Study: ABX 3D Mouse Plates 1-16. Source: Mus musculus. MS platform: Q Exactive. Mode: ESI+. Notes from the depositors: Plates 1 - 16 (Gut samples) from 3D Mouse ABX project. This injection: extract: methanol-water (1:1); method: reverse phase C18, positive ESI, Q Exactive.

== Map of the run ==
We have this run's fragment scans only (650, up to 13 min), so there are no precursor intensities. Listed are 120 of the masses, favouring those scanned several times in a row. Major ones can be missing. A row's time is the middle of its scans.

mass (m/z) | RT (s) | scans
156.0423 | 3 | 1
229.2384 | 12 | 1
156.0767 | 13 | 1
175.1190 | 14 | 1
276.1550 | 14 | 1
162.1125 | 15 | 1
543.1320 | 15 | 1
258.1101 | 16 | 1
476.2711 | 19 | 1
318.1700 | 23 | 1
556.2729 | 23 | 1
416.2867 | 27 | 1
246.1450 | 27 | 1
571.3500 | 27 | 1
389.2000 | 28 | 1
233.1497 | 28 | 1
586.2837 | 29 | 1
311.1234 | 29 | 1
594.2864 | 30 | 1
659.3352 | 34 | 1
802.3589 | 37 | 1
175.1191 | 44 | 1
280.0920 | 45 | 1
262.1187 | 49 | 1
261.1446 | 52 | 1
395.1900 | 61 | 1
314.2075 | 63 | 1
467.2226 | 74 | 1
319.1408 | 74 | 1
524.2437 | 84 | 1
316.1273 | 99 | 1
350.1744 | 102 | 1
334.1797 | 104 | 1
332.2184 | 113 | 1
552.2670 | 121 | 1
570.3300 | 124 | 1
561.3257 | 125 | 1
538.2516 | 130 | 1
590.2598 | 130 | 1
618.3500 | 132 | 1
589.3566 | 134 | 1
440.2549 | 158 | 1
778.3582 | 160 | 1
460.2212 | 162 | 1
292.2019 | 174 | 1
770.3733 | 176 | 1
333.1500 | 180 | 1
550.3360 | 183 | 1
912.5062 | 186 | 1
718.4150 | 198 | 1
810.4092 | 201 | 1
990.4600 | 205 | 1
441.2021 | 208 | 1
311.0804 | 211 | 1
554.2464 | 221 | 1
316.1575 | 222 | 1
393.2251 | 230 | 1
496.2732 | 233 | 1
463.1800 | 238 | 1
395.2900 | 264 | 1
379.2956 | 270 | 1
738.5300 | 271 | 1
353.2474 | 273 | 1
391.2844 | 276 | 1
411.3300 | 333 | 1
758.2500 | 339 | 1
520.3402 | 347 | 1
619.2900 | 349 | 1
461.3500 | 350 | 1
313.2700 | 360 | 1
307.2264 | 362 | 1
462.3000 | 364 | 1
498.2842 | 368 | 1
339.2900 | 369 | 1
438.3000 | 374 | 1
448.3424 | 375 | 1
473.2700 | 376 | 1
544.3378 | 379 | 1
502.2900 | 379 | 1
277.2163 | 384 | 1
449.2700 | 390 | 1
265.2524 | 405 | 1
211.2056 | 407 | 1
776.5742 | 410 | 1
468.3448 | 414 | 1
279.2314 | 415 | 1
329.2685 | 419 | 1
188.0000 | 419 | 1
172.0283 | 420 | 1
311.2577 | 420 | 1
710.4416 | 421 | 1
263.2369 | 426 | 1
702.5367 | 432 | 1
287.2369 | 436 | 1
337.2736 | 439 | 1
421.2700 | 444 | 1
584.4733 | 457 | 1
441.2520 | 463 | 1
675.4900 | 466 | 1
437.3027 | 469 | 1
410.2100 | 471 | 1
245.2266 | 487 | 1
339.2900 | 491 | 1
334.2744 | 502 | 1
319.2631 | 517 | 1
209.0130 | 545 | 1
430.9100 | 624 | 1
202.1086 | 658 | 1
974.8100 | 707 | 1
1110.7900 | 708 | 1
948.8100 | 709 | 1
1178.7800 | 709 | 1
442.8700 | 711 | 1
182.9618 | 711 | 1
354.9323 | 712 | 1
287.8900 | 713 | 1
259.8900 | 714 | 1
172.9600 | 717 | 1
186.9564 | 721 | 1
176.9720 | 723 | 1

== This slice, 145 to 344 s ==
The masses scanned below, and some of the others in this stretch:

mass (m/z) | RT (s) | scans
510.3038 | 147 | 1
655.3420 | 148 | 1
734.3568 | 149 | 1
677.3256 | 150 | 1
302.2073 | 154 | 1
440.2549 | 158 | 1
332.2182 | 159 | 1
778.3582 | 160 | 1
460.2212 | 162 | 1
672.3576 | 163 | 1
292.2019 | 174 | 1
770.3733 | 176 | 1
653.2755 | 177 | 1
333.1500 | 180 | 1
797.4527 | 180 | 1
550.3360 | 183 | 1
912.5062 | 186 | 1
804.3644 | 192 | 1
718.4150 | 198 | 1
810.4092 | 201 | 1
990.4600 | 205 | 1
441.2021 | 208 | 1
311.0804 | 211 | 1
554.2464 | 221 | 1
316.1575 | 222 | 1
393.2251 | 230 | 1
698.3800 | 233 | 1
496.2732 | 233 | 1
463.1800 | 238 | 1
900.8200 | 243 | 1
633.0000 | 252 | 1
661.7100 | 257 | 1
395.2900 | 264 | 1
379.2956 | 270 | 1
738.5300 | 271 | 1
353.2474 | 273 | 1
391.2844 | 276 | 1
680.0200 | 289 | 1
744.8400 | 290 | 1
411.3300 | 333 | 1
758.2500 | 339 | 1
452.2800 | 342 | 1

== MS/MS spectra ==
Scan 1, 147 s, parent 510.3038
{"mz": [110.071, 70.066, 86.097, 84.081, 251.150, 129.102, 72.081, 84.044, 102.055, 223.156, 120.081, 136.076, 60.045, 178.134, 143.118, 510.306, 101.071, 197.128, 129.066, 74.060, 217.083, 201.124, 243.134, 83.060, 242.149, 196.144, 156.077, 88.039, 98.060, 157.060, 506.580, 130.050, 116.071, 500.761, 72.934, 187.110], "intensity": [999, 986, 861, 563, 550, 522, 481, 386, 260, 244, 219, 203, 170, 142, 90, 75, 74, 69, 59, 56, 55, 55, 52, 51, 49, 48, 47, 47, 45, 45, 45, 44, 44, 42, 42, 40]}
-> Ion C23H40N7O6+, likely [M+H]+ of C23H39N7O6; structure open. A better scan would help confirm this.
Assigned peaks:
  510.306 C23H40N7O6+ (precursor)
  251.150 C12H19N4O2+
  243.134 C11H19N2O4+
  223.156 C11H19N4O+
  201.124 C9H17N2O3+
  196.144 C10H18N3O+
  178.134 C10H16N3+
  157.060 C6H9N2O3+
  156.077 C6H10N3O2+
  143.118 C7H15N2O+
  136.076 C8H10NO+
  130.050 C5H8NO3+
  129.102 C6H13N2O+
  129.066 C5H9N2O2+
  120.081 C8H10N+
  116.071 C5H10NO2+
  110.071 C5H8N3+
  102.055 C4H8NO2+
  101.071 C4H9N2O+
  98.060 C5H8NO+
  88.039 C3H6NO2+
  86.097 C5H12N+
  84.081 C5H10N+
  84.044 C4H6NO+
  83.060 C4H7N2+
  74.060 C3H8NO+
  72.081 C4H10N+
  70.066 C4H8N+
  60.045 C2H6NO+

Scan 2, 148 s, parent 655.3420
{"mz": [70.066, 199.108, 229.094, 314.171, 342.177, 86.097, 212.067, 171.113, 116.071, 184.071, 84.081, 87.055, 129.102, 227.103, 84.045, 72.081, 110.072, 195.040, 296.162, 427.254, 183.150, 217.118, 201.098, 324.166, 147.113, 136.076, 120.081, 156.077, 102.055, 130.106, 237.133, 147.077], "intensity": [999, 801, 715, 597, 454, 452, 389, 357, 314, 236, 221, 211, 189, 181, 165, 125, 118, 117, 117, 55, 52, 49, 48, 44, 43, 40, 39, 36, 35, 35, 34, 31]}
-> Ion C28H47N8O10+, likely [M+H]+ of C28H46N8O10; structure open. Class: Polypeptides.
Assigned peaks:
  314.171 C14H24N3O5+
  229.094 C8H13N4O4+
  227.103 C10H15N2O4+
  217.118 C9H17N2O4+
  212.067 C8H10N3O4+
  201.098 C7H13N4O3+
  199.108 C9H15N2O3+
  195.040 C8H7N2O4+
  183.150 C10H19N2O+
  171.113 C8H15N2O2+
  147.113 C6H15N2O2+
  136.076 C8H10NO+
  129.102 C6H13N2O+
  116.071 C5H10NO2+
  110.072 C5H8N3+
  87.055 C3H7N2O+
  86.097 C5H12N+
  84.081 C5H10N+
  84.045 C4H6NO+
  72.081 C4H10N+
  70.066 C4H8N+

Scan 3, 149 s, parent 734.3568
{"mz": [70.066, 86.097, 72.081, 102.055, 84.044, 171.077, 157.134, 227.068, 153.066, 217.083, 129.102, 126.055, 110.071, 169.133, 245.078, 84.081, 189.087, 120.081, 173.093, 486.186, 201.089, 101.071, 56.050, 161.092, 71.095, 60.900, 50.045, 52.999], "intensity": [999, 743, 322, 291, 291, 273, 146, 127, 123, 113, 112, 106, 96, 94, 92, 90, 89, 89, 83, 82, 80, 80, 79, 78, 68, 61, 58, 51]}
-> Ion C30H52N7O14+, likely [M+H]+ of C30H51N7O14; structure open. A better scan would help confirm this.
Assigned peaks:
  201.089 C9H9N6+
  189.087 C7H13N2O4+
  171.077 C7H11N2O3+
  169.133 C9H17N2O+
  161.092 C6H13N2O3+
  157.134 C8H17N2O+
  153.066 C7H9N2O2+
  129.102 C6H13N2O+
  126.055 C6H8NO2+
  120.081 C8H10N+
  110.071 C5H8N3+
  102.055 C4H8NO2+
  101.071 C4H9N2O+
  86.097 C5H12N+
  84.081 C5H10N+
  84.044 C4H6NO+
  72.081 C4H10N+
  70.066 C4H8N+
  56.050 C3H6N+

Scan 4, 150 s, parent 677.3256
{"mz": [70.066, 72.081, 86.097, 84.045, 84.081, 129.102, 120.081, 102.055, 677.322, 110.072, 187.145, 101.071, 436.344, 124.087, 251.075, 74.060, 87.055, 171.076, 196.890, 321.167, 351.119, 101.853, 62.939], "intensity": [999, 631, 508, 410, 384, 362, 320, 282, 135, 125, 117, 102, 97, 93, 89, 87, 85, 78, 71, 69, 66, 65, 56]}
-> Appears at about the same time as scan 2, and the two masses fit one molecule, C28H46N8O10, as [M+H]+ there and [M+Na]+ here. From this scan alone: Ranked ion formulas (unconfirmed): C29H49N4O14+ 0.09. Fragments with one fitting formula: 129.102 C6H13N2O+, 124.087 C6H10N3+, 120.081 C8H10N+, 110.072 C5H8N3+, 102.055 C4H8NO2+, 101.071 C4H9N2O+, 87.055 C3H7N2O+, 86.097 C5H12N+, 84.081 C5H10N+, 84.045 C4H6NO+, 74.060 C3H8NO+, 72.081 C4H10N+, 70.066 C4H8N+. Possible markers: 120.081 (phenylalanine immonium), 86.097 (leucine or isoleucine immonium), 84.081 (lysine or pipecolate immonium).

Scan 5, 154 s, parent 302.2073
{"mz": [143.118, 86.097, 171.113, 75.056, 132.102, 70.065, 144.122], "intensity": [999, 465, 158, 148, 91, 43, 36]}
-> Ion C14H28N3O4+, likely [M+H]+ of C14H27N3O4; structure open.
Assigned peaks:
  171.113 C8H15N2O2+
  143.118 C7H15N2O+
  132.102 C6H14NO2+
  86.097 C5H12N+
  75.056 C2H7N2O+
  70.065 C4H8N+
Chance of each structure for C14H27N3O4 [M+H]+:
  Gly-Ile-Ile, CCC(C)C(NC(=O)C(NC(=O)CN)C(C)CC)C(=O)O: 0.17
  Gly-Leu-Ile, CCC(C)C(NC(=O)C(CC(C)C)NC(=O)CN)C(=O)O: 0.05
  Gly-Ile-Leu, CCC(C)C(NC(=O)CN)C(=O)NC(CC(C)C)C(=O)O: 0.04
  not listed: 0.74

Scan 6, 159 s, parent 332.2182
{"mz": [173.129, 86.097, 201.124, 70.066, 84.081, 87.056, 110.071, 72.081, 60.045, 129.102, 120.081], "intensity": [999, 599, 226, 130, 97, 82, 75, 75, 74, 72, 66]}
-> Ion C15H30N3O5+, likely [M+H]+ of C15H29N3O5; structure open. Class: Carboxylic acids and derivatives.
Assigned peaks:
  201.124 C9H17N2O3+
  173.129 C8H17N2O2+
  129.102 C6H13N2O+
  120.081 C8H10N+
  110.071 C5H8N3+
  87.056 C3H7N2O+
  86.097 C5H12N+
  84.081 C5H10N+
  72.081 C4H10N+
  70.066 C4H8N+
  60.045 C2H6NO+
Chance of each structure for C15H29N3O5 [M+H]+:
  Ser-Ile-Ile, CCC(C)C(NC(=O)C(NC(=O)C(N)CO)C(C)CC)C(=O)O: 0.16
  Ser-Ile-Leu, CCC(C)C(NC(=O)C(N)CO)C(=O)NC(CC(C)C)C(=O)O: 0.10
  Ser-Leu-Leu, CC(C)CC(NC(=O)C(CC(C)C)NC(=O)C(N)CO)C(=O)O: 0.04
  Ser-Leu-Ile, CCC(C)C(NC(=O)C(CC(C)C)NC(=O)C(N)CO)C(=O)O: 0.04
  not listed: 0.66

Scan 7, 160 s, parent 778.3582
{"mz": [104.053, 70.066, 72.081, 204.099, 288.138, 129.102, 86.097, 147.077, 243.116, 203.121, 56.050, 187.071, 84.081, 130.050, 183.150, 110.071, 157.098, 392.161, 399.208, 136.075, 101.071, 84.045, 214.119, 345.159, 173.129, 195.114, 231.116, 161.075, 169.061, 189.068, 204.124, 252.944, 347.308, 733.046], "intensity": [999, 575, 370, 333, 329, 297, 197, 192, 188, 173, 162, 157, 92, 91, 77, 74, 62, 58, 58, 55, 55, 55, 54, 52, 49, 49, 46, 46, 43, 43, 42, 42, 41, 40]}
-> Fragments with one fitting formula: 147.077 C5H11N2O3+, 130.050 C5H8NO3+, 129.102 C6H13N2O+, 110.071 C5H8N3+, 101.071 C4H9N2O+, 86.097 C5H12N+, 84.081 C5H10N+, 84.045 C4H6NO+, 72.081 C4H10N+, 70.066 C4H8N+, 56.050 C3H6N+. Possible markers: 86.097 (leucine or isoleucine immonium), 70.066 (proline immonium).

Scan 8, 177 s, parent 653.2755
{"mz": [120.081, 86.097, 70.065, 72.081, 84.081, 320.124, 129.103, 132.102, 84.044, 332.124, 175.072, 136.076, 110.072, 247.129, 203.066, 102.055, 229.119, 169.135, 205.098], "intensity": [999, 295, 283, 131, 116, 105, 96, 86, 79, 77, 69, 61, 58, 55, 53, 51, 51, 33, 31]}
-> The ion is C28H41N6O12+.
Assigned peaks:
  332.124 C16H18N3O5+
  247.129 C10H19N2O5+
  203.066 C7H11N2O5+
  175.072 C6H11N2O4+
  136.076 C8H10NO+
  132.102 C6H14NO2+
  129.103 C6H13N2O+
  120.081 C8H10N+
  110.072 C5H8N3+
  102.055 C4H8NO2+
  86.097 C5H12N+
  84.081 C5H10N+
  84.044 C4H6NO+
  72.081 C4H10N+
  70.065 C4H8N+

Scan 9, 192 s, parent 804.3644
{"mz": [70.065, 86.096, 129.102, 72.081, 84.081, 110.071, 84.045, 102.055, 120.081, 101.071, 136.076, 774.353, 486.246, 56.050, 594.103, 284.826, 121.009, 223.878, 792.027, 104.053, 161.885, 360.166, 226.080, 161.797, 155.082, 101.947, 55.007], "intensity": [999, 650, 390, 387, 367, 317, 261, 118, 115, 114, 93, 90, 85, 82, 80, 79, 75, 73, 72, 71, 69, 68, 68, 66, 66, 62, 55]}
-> Fragments with one fitting formula: 155.082 C7H11N2O2+, 136.076 C8H10NO+, 129.102 C6H13N2O+, 120.081 C8H10N+, 110.071 C5H8N3+, 102.055 C4H8NO2+, 101.071 C4H9N2O+, 86.096 C5H12N+, 84.081 C5H10N+, 84.045 C4H6NO+, 72.081 C4H10N+, 70.065 C4H8N+, 56.050 C3H6N+. Possible markers: 110.071 (histidine immonium), 86.096 (leucine or isoleucine immonium), 84.081 (lysine or pipecolate immonium).

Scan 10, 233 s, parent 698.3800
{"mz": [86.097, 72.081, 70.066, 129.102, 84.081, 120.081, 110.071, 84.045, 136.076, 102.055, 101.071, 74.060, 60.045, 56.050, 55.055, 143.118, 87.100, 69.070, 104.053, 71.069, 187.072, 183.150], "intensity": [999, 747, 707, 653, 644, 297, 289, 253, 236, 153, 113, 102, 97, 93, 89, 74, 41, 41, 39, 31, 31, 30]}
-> Ranked ion formulas (unconfirmed): C41H52N3O7+ 0.08. Fragments with one fitting formula: 143.118 C7H15N2O+, 136.076 C8H10NO+, 129.102 C6H13N2O+, 120.081 C8H10N+, 110.071 C5H8N3+, 102.055 C4H8NO2+, 101.071 C4H9N2O+, 86.097 C5H12N+, 84.081 C5H10N+, 84.045 C4H6NO+, 74.060 C3H8NO+, 72.081 C4H10N+, 70.066 C4H8N+, 60.045 C2H6NO+, 56.050 C3H6N+, 55.055 C4H7+. Possible markers: 136.076 (tyrosine immonium), 120.081 (phenylalanine immonium), 110.071 (histidine immonium).

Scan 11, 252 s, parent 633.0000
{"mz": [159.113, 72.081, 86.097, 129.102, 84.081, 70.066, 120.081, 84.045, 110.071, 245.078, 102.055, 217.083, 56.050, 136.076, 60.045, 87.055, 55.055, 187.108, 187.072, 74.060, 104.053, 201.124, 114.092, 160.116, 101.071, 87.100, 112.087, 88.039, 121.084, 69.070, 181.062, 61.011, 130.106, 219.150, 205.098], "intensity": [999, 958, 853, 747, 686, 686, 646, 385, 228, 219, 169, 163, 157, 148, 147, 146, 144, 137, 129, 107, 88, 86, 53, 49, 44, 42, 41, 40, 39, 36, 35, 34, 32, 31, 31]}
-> Fragments with one fitting formula: 159.113 C7H15N2O2+, 136.076 C8H10NO+, 129.102 C6H13N2O+, 120.081 C8H10N+, 114.092 C6H12NO+, 110.071 C5H8N3+, 102.055 C4H8NO2+, 87.055 C3H7N2O+, 86.097 C5H12N+, 84.081 C5H10N+, 84.045 C4H6NO+, 74.060 C3H8NO+, 72.081 C4H10N+, 70.066 C4H8N+, 60.045 C2H6NO+, 56.050 C3H6N+, 55.055 C4H7+. Possible markers: 120.081 (phenylalanine immonium), 110.071 (histidine immonium), 86.097 (leucine or isoleucine immonium).

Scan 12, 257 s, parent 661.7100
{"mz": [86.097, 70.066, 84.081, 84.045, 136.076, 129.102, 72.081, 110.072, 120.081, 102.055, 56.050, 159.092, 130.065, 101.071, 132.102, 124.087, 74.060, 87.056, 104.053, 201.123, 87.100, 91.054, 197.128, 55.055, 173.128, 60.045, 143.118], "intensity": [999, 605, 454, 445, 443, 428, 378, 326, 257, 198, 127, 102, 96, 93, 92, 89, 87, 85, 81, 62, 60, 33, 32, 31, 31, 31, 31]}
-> Fragments with one fitting formula: 159.092 C10H11N2+, 136.076 C8H10NO+, 132.102 C6H14NO2+, 130.065 C9H8N+, 129.102 C6H13N2O+, 124.087 C6H10N3+, 120.081 C8H10N+, 110.072 C5H8N3+, 102.055 C4H8NO2+, 101.071 C4H9N2O+, 87.056 C3H7N2O+, 86.097 C5H12N+, 84.081 C5H10N+, 84.045 C4H6NO+, 74.060 C3H8NO+, 72.081 C4H10N+, 70.066 C4H8N+, 56.050 C3H6N+. Possible markers: 136.076 (tyrosine immonium), 120.081 (phenylalanine immonium), 110.072 (histidine immonium).

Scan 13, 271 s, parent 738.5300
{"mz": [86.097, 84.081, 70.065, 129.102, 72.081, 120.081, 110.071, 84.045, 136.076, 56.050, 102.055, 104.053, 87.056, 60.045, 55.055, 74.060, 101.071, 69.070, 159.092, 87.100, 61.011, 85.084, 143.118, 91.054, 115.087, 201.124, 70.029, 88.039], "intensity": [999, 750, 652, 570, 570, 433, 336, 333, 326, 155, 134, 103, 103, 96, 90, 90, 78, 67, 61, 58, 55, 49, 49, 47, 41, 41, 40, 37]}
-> Fragments with one fitting formula: 159.092 C10H11N2+, 136.076 C8H10NO+, 129.102 C6H13N2O+, 120.081 C8H10N+, 110.071 C5H8N3+, 102.055 C4H8NO2+, 101.071 C4H9N2O+, 87.056 C3H7N2O+, 86.097 C5H12N+, 84.081 C5H10N+, 84.045 C4H6NO+, 74.060 C3H8NO+, 72.081 C4H10N+, 70.065 C4H8N+, 69.070 C5H9+, 60.045 C2H6NO+, 56.050 C3H6N+, 55.055 C4H7+. Possible markers: 136.076 (tyrosine immonium), 120.081 (phenylalanine immonium), 110.071 (histidine immonium).

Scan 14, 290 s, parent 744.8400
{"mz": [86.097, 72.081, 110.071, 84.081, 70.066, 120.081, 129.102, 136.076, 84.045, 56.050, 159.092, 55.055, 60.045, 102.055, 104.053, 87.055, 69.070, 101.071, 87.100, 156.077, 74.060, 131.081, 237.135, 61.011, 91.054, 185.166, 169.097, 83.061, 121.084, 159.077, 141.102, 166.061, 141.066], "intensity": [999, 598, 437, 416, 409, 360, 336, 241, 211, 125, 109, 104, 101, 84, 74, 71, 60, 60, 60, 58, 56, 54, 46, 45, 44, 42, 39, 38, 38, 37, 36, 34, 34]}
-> Fragments with one fitting formula: 159.092 C10H11N2+, 156.077 C6H10N3O2+, 136.076 C8H10NO+, 131.081 C5H11N2O2+, 129.102 C6H13N2O+, 120.081 C8H10N+, 110.071 C5H8N3+, 102.055 C4H8NO2+, 101.071 C4H9N2O+, 87.055 C3H7N2O+, 86.097 C5H12N+, 84.081 C5H10N+, 84.045 C4H6NO+, 74.060 C3H8NO+, 72.081 C4H10N+, 70.066 C4H8N+, 69.070 C5H9+, 60.045 C2H6NO+, 56.050 C3H6N+, 55.055 C4H7+. Possible markers: 136.076 (tyrosine immonium), 120.081 (phenylalanine immonium), 110.071 (histidine immonium).

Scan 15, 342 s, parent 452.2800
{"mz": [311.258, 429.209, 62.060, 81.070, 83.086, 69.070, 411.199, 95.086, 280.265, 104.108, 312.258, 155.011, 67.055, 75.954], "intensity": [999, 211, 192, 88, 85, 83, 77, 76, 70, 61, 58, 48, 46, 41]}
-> [M+H]+ of LPE 16:1, C21H42NO7P.
Assigned peaks:
  311.258 C19H35O3+
  155.011 C3H8O5P+
  104.108 C5H14NO+
  95.086 C7H11+
  83.086 C6H11+
  81.070 C6H9+
  69.070 C5H9+
  67.055 C5H7+
  62.060 C2H8NO+

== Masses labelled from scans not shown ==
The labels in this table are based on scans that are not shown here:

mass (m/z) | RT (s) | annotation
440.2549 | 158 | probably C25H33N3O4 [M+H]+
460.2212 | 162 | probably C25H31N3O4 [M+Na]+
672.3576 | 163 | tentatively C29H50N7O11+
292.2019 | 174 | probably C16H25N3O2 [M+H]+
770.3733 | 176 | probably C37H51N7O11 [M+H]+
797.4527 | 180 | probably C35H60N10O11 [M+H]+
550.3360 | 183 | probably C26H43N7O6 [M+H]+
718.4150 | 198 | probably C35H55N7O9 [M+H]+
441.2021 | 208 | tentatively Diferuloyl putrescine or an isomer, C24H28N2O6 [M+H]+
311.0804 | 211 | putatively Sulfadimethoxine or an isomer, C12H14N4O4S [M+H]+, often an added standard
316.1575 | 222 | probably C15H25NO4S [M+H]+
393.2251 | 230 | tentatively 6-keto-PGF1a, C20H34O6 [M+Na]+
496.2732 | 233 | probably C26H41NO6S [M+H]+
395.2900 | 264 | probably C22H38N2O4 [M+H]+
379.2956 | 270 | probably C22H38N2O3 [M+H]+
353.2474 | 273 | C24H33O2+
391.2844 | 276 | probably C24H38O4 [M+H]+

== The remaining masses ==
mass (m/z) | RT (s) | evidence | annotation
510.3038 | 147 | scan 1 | probably C23H39N7O6 [M+H]+
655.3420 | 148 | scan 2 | probably C28H46N8O10 [M+H]+
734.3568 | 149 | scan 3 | probably C30H51N7O14 [M+H]+
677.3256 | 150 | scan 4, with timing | probably [M+Na]+ of the molecule that gives 655.3420 (C28H46N8O10)
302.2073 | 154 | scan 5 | probably C14H27N3O4 [M+H]+
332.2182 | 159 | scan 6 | probably C15H29N3O5 [M+H]+
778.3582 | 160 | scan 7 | unknown
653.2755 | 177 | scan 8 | C28H41N6O12+
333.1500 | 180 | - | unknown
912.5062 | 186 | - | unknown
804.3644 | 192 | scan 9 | unknown
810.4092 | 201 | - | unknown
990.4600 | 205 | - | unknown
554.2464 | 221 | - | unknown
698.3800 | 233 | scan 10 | unknown
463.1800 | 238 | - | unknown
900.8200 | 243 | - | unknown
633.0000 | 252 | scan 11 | unknown
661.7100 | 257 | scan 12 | unknown
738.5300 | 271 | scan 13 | unknown
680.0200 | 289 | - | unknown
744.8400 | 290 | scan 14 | unknown
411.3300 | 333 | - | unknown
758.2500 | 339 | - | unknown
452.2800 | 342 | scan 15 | LPE 16:1, C21H42NO7P [M+H]+

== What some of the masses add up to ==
- At 148 s, 2 masses probably come from one molecule, C28H46N8O10: 655.3420 [M+H]+ and 677.3256 [M+Na]+.